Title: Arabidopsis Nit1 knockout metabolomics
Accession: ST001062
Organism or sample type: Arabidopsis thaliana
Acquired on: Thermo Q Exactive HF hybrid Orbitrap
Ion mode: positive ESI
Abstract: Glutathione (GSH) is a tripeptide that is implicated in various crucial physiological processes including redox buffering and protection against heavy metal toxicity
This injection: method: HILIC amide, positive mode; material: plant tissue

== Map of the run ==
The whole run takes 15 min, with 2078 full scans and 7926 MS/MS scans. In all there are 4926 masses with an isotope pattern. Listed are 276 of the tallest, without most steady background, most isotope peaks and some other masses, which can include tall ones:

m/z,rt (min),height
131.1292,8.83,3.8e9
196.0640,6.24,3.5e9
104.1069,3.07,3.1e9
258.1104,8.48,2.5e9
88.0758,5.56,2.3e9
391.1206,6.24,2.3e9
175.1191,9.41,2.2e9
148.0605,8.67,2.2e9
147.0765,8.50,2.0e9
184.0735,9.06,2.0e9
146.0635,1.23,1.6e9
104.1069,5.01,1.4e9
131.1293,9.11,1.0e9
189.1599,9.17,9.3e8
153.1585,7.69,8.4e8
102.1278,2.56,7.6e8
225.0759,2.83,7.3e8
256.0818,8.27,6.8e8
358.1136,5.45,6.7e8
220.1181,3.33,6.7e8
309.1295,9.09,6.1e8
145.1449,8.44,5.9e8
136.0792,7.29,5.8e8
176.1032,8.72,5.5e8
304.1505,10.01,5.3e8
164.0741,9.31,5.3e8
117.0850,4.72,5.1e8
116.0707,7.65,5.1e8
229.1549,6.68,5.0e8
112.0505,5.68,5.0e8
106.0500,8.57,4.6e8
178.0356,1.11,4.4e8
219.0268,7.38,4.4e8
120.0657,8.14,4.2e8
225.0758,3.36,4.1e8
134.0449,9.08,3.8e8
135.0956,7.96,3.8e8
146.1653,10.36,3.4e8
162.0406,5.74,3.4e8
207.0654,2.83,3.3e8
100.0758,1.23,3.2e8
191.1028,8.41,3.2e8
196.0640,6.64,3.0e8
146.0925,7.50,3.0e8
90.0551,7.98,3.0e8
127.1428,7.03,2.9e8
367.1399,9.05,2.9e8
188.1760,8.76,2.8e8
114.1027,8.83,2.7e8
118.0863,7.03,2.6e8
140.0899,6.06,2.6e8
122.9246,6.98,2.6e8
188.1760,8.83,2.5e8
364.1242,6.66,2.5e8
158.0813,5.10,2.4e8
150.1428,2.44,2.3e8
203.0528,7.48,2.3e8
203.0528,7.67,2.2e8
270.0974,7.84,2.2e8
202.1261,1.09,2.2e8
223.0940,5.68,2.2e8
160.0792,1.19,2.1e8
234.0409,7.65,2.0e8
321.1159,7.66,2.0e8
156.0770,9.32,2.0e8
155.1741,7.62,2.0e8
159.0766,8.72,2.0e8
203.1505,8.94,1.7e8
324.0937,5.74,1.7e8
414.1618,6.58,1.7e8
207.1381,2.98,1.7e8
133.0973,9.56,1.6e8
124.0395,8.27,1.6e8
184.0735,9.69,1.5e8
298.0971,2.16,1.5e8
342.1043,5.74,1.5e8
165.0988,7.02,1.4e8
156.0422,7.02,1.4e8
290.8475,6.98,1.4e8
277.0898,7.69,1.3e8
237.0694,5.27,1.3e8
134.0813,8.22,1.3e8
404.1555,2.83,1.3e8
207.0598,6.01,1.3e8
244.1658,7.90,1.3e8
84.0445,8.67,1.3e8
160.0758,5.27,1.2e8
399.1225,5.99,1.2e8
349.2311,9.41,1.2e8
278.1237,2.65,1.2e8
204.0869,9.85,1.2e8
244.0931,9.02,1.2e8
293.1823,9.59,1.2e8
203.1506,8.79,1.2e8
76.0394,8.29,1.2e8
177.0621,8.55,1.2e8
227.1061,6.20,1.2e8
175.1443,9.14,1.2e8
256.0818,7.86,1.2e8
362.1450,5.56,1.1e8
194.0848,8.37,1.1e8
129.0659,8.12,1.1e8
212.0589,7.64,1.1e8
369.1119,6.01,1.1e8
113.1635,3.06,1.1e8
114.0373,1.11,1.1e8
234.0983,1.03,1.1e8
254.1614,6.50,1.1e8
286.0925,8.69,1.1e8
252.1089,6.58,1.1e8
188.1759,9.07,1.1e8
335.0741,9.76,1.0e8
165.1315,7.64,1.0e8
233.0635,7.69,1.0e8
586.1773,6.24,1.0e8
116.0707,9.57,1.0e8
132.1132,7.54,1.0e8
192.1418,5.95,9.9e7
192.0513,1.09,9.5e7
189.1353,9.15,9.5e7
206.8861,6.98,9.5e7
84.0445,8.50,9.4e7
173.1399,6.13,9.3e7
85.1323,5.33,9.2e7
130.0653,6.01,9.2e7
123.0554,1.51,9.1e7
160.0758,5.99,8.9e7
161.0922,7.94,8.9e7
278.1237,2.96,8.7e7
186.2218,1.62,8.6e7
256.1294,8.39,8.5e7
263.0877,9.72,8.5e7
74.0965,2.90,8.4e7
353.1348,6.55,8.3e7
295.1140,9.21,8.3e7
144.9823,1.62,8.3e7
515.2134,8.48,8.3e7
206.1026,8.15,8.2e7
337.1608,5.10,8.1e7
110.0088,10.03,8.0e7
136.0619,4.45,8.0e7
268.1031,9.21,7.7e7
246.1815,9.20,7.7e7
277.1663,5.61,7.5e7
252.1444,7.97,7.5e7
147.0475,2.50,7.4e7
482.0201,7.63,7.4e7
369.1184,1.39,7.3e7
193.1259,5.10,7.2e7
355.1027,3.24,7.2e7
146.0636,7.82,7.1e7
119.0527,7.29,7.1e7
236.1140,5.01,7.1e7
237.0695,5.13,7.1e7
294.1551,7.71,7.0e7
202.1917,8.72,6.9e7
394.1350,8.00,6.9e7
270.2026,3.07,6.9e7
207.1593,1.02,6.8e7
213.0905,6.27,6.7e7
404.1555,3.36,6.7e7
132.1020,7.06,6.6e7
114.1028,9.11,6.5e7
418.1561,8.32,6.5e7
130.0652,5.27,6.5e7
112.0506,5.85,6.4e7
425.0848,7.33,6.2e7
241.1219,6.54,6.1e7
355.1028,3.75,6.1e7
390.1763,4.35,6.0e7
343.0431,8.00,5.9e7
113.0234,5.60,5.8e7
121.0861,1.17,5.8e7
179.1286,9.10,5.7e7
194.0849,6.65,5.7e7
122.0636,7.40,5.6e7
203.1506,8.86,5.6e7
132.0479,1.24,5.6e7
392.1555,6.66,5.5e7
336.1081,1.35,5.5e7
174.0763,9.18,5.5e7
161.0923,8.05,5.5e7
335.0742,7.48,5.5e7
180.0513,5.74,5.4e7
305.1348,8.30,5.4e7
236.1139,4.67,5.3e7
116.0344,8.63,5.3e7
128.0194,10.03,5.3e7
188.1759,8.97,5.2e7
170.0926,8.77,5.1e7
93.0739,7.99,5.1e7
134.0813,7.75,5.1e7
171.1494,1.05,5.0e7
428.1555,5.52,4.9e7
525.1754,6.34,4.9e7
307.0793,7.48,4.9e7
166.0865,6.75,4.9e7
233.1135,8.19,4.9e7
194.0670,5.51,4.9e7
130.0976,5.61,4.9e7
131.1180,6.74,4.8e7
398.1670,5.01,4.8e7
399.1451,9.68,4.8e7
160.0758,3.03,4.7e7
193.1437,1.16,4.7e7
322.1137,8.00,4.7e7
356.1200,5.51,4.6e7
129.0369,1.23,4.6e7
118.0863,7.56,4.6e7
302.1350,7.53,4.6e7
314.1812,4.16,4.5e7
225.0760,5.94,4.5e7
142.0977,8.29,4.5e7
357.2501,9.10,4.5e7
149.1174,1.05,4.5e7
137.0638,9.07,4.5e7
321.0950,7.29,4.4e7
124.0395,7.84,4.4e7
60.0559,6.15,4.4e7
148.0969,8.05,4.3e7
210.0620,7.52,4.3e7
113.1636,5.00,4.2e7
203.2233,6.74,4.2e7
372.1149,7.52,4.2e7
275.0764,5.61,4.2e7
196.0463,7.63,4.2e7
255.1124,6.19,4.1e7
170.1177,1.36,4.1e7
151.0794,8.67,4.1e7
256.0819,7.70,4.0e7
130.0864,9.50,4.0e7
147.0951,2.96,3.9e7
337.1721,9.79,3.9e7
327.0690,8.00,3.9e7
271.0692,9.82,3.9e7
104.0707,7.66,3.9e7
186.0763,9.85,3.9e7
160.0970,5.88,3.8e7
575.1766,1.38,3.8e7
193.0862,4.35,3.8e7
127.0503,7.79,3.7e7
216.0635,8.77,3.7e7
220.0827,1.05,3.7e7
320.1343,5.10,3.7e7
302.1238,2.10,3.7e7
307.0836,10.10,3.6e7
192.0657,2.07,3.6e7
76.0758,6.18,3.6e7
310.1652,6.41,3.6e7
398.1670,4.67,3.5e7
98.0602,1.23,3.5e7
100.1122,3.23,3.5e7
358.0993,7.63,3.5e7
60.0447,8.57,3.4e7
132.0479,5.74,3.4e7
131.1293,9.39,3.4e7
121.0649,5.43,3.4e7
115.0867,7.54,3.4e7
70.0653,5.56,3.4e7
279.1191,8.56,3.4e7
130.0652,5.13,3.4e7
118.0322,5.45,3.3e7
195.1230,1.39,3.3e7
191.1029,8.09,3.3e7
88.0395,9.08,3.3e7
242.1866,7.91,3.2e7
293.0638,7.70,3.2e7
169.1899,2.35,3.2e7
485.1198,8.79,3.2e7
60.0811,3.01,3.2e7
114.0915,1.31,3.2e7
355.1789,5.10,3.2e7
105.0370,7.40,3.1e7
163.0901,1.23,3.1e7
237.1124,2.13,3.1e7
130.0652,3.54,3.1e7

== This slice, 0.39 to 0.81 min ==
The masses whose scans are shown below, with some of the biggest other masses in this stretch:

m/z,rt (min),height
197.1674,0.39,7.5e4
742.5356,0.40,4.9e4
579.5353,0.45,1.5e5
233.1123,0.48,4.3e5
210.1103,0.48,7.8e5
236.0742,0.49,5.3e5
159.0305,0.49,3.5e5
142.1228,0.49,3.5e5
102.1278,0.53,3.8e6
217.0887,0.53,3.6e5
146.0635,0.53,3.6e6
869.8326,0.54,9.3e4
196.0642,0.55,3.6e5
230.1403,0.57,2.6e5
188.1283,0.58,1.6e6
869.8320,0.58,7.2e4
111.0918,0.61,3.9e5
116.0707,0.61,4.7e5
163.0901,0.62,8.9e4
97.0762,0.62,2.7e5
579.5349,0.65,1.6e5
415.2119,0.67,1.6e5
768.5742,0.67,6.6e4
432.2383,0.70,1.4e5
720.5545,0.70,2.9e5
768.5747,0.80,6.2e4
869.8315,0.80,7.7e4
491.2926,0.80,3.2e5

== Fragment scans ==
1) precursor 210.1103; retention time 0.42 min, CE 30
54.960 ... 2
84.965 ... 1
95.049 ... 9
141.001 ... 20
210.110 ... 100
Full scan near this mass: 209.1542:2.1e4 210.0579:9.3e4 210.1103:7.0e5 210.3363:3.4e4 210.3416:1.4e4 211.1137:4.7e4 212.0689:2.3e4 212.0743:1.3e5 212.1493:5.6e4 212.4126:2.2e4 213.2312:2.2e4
Ion formula probably C9H17NNaO3+. This ion alone may not settle the call.

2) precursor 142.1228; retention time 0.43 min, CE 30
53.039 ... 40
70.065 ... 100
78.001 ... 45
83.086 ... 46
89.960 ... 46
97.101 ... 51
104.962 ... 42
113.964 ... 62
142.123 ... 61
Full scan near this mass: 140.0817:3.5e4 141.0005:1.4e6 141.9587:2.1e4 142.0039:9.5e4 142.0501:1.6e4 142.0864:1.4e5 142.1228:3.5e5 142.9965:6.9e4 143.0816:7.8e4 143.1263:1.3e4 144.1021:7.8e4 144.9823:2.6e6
Composition C8H16NO+; not identified further.
Peak formulas, by exact mass: 142.123 C8H16NO+ (precursor); 97.101 C7H13+ loss of CH3NO; 83.086 C6H11+ loss of C2H5NO; 70.065 C4H8N+ loss of C4H8O; 53.039 C4H5+ loss of C4H11NO

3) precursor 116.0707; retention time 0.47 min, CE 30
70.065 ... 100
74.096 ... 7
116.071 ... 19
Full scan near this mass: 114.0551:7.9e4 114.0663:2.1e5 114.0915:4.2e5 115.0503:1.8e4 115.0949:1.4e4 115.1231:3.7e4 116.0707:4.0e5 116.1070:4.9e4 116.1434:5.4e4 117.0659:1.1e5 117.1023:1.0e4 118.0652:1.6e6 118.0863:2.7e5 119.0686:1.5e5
Ion C5H10NO2+, likely [M+H]+ of C5H9NO2; structure open. Class: Carboxylic acids and derivatives.
Chance of each structure for C5H9NO2 [M+H]+: Proline, O=C(O)C1CCCN1 (0.36); none of these (0.64)
Peak formulas, by exact mass: 116.071 C5H10NO2+ (precursor); 70.065 C4H8N+ loss of CH2O2

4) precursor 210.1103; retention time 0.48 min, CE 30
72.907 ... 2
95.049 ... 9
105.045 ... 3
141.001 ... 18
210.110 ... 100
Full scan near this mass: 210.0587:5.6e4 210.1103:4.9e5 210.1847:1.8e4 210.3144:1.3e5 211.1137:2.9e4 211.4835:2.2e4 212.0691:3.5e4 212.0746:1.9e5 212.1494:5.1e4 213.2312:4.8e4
Ion formula probably C9H17NNaO3+. This ion alone may not settle the call.

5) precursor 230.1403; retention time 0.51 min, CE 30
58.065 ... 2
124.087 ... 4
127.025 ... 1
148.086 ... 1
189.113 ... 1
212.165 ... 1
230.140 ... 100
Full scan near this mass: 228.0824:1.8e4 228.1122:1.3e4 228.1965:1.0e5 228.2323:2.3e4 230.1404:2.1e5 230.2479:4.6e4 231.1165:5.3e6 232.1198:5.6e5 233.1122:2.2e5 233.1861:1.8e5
Ion formula probably C12H16N5+. A better scan would help confirm this.
Peak formulas, by exact mass: 230.140 C12H16N5+ (precursor); 148.086 C8H10N3+ loss of C4H6N2; 124.087 C6H10N3+; 58.065 C3H8N+

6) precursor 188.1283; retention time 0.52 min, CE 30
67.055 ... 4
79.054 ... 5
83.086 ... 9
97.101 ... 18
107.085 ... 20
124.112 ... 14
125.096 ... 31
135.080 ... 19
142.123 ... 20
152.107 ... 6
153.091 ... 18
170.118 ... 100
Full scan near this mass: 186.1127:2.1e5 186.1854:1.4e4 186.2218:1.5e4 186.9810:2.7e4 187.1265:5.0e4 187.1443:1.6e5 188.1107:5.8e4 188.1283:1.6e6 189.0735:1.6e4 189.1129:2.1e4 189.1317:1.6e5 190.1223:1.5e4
Ion C9H18NO3+, likely [M+H]+ of C9H17NO3; structure open. Class: Fatty Acyls.
Chance of each structure for C9H17NO3 [M+H]+: 9-amino-9-oxononanoic acid, NC(=O)CCCCCCCC(=O)O (0.35); 8-amino-7-oxononanoic acid, CC(N)C(=O)CCCCCC(=O)O (0.07); 8-amino-2-methyl-8-oxooctanoic acid, CC(CCCCCC(N)=O)C(=O)O (0.05); none of these (0.53)
Peak formulas, by exact mass: 170.118 C9H16NO2+ loss of H2O; 153.091 C9H13O2+ loss of H2O + NH3; 152.107 C9H14NO+ loss of 2 H2O; 142.123 C8H16NO+ loss of CH2O2; 135.080 C9H11O+ loss of 2 H2O + NH3; 125.096 C8H13O+ loss of CH5NO2; 124.112 C8H14N+ loss of CH2O2 + H2O; 107.085 C8H11+; 97.101 C7H13+ loss of C2H5NO3; 83.086 C6H11+; 79.054 C6H7+; 67.055 C5H7+

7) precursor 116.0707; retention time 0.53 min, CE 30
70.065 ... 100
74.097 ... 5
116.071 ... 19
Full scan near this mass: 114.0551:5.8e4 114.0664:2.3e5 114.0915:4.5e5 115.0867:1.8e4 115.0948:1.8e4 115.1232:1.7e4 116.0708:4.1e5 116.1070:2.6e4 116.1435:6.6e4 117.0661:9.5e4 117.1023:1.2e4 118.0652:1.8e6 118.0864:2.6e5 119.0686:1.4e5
Ion C5H10NO2+, likely [M+H]+ of C5H9NO2; structure open. Class: Carboxylic acids and derivatives.
Chance of each structure for C5H9NO2 [M+H]+: Proline, O=C(O)C1CCCN1 (0.36); none of these (0.64)
Peak formulas, by exact mass: 116.071 C5H10NO2+ (precursor); 70.065 C4H8N+ loss of CH2O2

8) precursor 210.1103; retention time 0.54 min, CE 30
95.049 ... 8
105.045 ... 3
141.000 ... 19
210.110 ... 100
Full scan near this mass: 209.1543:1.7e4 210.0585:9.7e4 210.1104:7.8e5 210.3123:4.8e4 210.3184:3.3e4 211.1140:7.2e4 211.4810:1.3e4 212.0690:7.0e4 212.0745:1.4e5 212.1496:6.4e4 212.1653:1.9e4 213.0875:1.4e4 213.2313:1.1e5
Composition C9H17NNaO3+; not identified further. This ion alone may not settle the call.

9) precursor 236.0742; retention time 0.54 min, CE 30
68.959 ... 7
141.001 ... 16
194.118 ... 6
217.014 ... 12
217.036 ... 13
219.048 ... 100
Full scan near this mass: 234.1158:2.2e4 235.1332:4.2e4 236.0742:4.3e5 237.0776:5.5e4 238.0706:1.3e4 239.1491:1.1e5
Composition C12H14NO2S+; not identified further.
Peak formulas, by exact mass: 219.048 C12H11O2S+ loss of NH3; 141.001 C6H5O2S+ loss of C6H9N

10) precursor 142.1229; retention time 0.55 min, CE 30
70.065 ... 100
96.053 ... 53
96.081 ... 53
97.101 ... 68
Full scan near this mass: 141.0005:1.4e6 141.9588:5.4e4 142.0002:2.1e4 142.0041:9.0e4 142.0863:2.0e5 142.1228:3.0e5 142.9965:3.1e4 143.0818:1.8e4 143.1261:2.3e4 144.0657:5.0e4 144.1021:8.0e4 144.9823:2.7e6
Ion C8H16NO+, likely [M+H]+ of C8H15NO; structure open. The spectrum may be mixed.
Peak formulas, by exact mass: 97.101 C7H13+ loss of CH3NO; 96.081 C6H10N+ loss of C2H6O; 70.065 C4H8N+ loss of C4H8O

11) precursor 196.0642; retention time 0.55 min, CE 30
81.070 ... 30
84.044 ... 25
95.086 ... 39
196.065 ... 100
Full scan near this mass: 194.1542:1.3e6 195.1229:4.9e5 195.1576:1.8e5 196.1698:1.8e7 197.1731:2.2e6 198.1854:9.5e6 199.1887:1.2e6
Ion formula probably C6H14NO4S+. A better scan would help confirm this. The spectrum may be mixed.
Peak formulas, by exact mass: 196.065 C6H14NO4S+ (precursor); 84.044 C4H6NO+; 81.070 C6H9+

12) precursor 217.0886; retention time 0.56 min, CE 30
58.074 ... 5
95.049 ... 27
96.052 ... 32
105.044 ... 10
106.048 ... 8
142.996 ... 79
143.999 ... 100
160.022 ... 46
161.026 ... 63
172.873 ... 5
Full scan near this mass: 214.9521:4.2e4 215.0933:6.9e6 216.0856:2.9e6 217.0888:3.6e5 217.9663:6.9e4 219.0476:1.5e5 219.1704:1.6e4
Reads as magnesium adduct ion (MgC4H16N3O4Na+).

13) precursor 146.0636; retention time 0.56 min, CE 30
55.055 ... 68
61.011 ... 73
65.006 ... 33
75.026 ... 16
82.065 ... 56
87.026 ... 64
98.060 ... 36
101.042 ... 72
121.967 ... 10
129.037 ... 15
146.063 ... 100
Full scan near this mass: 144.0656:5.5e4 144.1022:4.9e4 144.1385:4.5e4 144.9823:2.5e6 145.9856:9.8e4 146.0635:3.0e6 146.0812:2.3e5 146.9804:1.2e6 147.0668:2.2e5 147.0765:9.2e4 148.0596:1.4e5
Composition C6H12NOS+; not identified further. Class: Sulfoxides.
Peak formulas, by exact mass: 146.063 C6H12NOS+ (precursor); 129.037 C6H9OS+ loss of NH3; 101.042 C5H9S+ loss of CH3NO; 98.060 C5H8NO+ loss of CH4S; 87.026 C4H7S+ loss of C2H5NO; 82.065 C5H8N+ loss of CH4OS; 75.026 C3H7S+ loss of C3H5NO; 65.006 CH5OS+ loss of C5H7N; 61.011 C2H5S+ loss of C4H7NO; 55.055 C4H7+ loss of C2H5NOS

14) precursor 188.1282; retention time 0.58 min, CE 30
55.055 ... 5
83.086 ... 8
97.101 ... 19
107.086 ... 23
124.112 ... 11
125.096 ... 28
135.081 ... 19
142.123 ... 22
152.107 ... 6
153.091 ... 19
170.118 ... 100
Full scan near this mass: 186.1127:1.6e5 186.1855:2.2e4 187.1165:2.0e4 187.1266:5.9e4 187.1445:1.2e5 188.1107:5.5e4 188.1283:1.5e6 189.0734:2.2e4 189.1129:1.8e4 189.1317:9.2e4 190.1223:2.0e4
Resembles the [M+H]+ spectrum of Azelaic acid (O=C(O)CCCCCCCC(=O)O, m/z 189.1121); the precursor differs by +HN -O. Ion C9H18NO3+, neutral C9H17NO3. Most simply O replaced by NH (such as acid to amide), position undetermined. The formula is firmer than the structure.
Peak formulas, by exact mass: 170.118 C9H16NO2+ loss of H2O; 153.091 C9H13O2+ loss of H2O + NH3; 152.107 C9H14NO+ loss of 2 H2O; 142.123 C8H16NO+ loss of CH2O2; 135.081 C9H11O+ loss of 2 H2O + NH3; 125.096 C8H13O+ loss of CH5NO2; 124.112 C8H14N+ loss of CH2O2 + H2O; 107.086 C8H11+; 97.101 C7H13+ loss of C2H5NO3; 83.086 C6H11+; 55.055 C4H7+

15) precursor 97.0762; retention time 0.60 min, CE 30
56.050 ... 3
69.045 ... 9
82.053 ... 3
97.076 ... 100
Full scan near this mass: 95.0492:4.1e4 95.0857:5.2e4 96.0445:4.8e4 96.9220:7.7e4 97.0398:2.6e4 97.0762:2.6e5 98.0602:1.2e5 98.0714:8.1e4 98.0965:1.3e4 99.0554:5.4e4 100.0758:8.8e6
Composition C5H9N2+; not identified further.
Peak formulas, by exact mass: 97.076 C5H9N2+ (precursor); 69.045 C3H5N2+ loss of C2H4; 56.050 C3H6N+ loss of C2H3N

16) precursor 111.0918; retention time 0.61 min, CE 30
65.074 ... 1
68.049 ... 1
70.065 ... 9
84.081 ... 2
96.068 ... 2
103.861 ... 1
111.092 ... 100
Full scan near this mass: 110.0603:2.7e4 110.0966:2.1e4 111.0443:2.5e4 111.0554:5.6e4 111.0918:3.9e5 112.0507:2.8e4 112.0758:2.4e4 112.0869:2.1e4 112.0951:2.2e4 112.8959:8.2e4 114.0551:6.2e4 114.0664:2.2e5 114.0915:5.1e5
Composition C6H11N2+; not identified further.
Peak formulas, by exact mass: 111.092 C6H11N2+ (precursor); 84.081 C5H10N+ loss of HCN; 70.065 C4H8N+ loss of C2H3N; 68.049 C4H6N+ loss of C2H5N

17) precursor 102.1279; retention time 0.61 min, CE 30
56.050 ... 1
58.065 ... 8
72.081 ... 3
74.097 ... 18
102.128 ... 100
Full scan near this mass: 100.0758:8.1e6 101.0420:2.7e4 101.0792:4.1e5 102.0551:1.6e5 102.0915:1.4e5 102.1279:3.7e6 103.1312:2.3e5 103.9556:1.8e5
Ion C6H16N+, likely [M+H]+ of C6H15N; structure open. Class: Organonitrogen compounds.
Chance of each structure for C6H15N [M+H]+: Triethylamine, CCN(CC)CC (0.45); none of these (0.55)
Peak formulas, by exact mass: 102.128 C6H16N+ (precursor); 74.097 C4H12N+ loss of C2H4; 72.081 C4H10N+ loss of C2H6; 58.065 C3H8N+ loss of C3H8

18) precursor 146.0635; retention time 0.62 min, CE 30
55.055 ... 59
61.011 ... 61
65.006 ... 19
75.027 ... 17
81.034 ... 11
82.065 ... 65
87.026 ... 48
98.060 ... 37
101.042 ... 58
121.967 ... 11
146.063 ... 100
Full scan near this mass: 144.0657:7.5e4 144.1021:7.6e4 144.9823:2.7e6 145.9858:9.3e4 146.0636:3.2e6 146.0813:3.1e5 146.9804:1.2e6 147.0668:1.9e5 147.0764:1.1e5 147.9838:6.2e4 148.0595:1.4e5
Composition C6H12NOS+; not identified further.
Peak formulas, by exact mass: 146.063 C6H12NOS+ (precursor); 101.042 C5H9S+ loss of CH3NO; 98.060 C5H8NO+ loss of CH4S; 87.026 C4H7S+ loss of C2H5NO; 82.065 C5H8N+ loss of CH4OS; 81.034 C5H5O+; 75.027 C3H7S+ loss of C3H5NO; 65.006 CH5OS+ loss of C5H7N; 61.011 C2H5S+ loss of C4H7NO; 55.055 C4H7+ loss of C2H5NOS

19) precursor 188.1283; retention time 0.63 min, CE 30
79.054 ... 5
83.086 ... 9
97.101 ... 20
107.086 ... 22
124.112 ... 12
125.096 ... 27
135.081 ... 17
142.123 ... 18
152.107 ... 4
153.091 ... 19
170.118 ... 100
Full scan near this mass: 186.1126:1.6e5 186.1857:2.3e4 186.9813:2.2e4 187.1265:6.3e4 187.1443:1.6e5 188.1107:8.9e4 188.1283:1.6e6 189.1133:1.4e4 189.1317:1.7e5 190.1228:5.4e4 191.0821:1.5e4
Ion C9H18NO3+, likely [M+H]+ of C9H17NO3; structure open.
Chance of each structure for C9H17NO3 [M+H]+: 9-amino-9-oxononanoic acid, NC(=O)CCCCCCCC(=O)O (0.35); 8-amino-7-oxononanoic acid, CC(N)C(=O)CCCCCC(=O)O (0.07); 8-amino-2-methyl-8-oxooctanoic acid, CC(CCCCCC(N)=O)C(=O)O (0.05); none of these (0.53)
Peak formulas, by exact mass: 170.118 C9H16NO2+ loss of H2O; 153.091 C9H13O2+ loss of H2O + NH3; 152.107 C9H14NO+ loss of 2 H2O; 142.123 C8H16NO+ loss of CH2O2; 135.081 C9H11O+ loss of 2 H2O + NH3; 125.096 C8H13O+ loss of CH5NO2; 124.112 C8H14N+ loss of CH2O2 + H2O; 107.086 C8H11+; 97.101 C7H13+ loss of C2H5NO3; 83.086 C6H11+; 79.054 C6H7+

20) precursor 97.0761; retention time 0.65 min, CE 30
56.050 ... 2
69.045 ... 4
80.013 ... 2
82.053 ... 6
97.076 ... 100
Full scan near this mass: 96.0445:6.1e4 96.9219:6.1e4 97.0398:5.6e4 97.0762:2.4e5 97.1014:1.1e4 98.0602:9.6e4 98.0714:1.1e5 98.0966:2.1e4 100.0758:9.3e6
Composition C5H9N2+; not identified further.
Peak formulas, by exact mass: 97.076 C5H9N2+ (precursor); 69.045 C3H5N2+ loss of C2H4; 56.050 C3H6N+ loss of C2H3N

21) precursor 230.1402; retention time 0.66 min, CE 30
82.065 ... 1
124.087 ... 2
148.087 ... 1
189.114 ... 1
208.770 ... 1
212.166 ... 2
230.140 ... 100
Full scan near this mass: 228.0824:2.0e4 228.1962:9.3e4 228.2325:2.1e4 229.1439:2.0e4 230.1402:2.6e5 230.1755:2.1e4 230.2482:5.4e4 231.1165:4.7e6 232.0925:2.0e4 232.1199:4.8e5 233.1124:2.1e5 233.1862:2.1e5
Composition C12H16N5+; not identified further. Class: Diazines.
Peak formulas, by exact mass: 230.140 C12H16N5+ (precursor); 189.114 C10H13N4+ loss of C2H3N; 148.087 C8H10N3+ loss of C4H6N2; 124.087 C6H10N3+; 82.065 C5H8N+

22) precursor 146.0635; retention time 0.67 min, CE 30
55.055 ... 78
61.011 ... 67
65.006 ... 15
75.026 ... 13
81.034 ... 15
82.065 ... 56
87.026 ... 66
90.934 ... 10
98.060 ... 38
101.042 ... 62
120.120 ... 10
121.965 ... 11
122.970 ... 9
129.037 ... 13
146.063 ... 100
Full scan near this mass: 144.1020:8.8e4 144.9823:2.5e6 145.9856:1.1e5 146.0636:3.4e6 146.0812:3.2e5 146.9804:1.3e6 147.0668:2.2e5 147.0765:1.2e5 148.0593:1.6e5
Composition C6H12NOS+; not identified further.
Peak formulas, by exact mass: 146.063 C6H12NOS+ (precursor); 129.037 C6H9OS+ loss of NH3; 101.042 C5H9S+ loss of CH3NO; 98.060 C5H8NO+ loss of CH4S; 87.026 C4H7S+ loss of C2H5NO; 82.065 C5H8N+ loss of CH4OS; 81.034 C5H5O+; 75.026 C3H7S+ loss of C3H5NO; 65.006 CH5OS+ loss of C5H7N; 61.011 C2H5S+ loss of C4H7NO; 55.055 C4H7+ loss of C2H5NOS

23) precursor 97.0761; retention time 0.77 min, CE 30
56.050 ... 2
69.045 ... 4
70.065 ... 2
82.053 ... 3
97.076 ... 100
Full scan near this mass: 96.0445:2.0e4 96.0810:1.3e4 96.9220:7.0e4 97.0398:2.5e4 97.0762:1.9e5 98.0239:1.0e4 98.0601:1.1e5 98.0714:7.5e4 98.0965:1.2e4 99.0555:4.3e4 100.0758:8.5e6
Composition C5H9N2+; not identified further.
Peak formulas, by exact mass: 97.076 C5H9N2+ (precursor); 70.065 C4H8N+ loss of HCN; 69.045 C3H5N2+ loss of C2H4; 56.050 C3H6N+ loss of C2H3N

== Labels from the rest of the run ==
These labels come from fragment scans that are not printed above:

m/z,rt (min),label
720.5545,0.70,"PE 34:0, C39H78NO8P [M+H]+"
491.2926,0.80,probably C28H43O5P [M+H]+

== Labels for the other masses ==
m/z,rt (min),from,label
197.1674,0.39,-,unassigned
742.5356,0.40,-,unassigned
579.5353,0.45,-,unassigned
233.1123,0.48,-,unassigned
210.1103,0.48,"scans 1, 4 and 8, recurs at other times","tentatively C9H17NNaO3+ (perhaps background, or a peak's tail)"
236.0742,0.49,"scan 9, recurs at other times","C12H14NO2S+ (perhaps background, or a peak's tail)"
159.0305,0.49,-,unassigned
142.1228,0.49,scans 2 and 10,probably C8H15NO [M+H]+ (the spectrum may be mixed)
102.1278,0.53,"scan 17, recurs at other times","probably C6H15N [M+H]+ (perhaps background, or a peak's tail)"
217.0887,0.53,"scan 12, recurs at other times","probably a magnesium adduct ion (perhaps background, or a peak's tail)"
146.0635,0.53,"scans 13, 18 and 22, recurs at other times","C6H12NOS+ (perhaps background, or a peak's tail)"
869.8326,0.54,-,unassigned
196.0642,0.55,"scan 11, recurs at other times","tentatively C6H14NO4S+ (the spectrum may be mixed) (perhaps background, or a peak's tail)"
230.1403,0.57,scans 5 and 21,tentatively C12H16N5+
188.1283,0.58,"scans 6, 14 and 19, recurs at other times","probably C9H17NO3 [M+H]+ (perhaps background, or a peak's tail)"
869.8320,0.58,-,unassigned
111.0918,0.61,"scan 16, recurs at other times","C6H11N2+ (perhaps background, or a peak's tail)"
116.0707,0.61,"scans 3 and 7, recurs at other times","probably C5H9NO2 [M+H]+ (perhaps background, or a peak's tail)"
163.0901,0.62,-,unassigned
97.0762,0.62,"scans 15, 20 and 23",C5H9N2+
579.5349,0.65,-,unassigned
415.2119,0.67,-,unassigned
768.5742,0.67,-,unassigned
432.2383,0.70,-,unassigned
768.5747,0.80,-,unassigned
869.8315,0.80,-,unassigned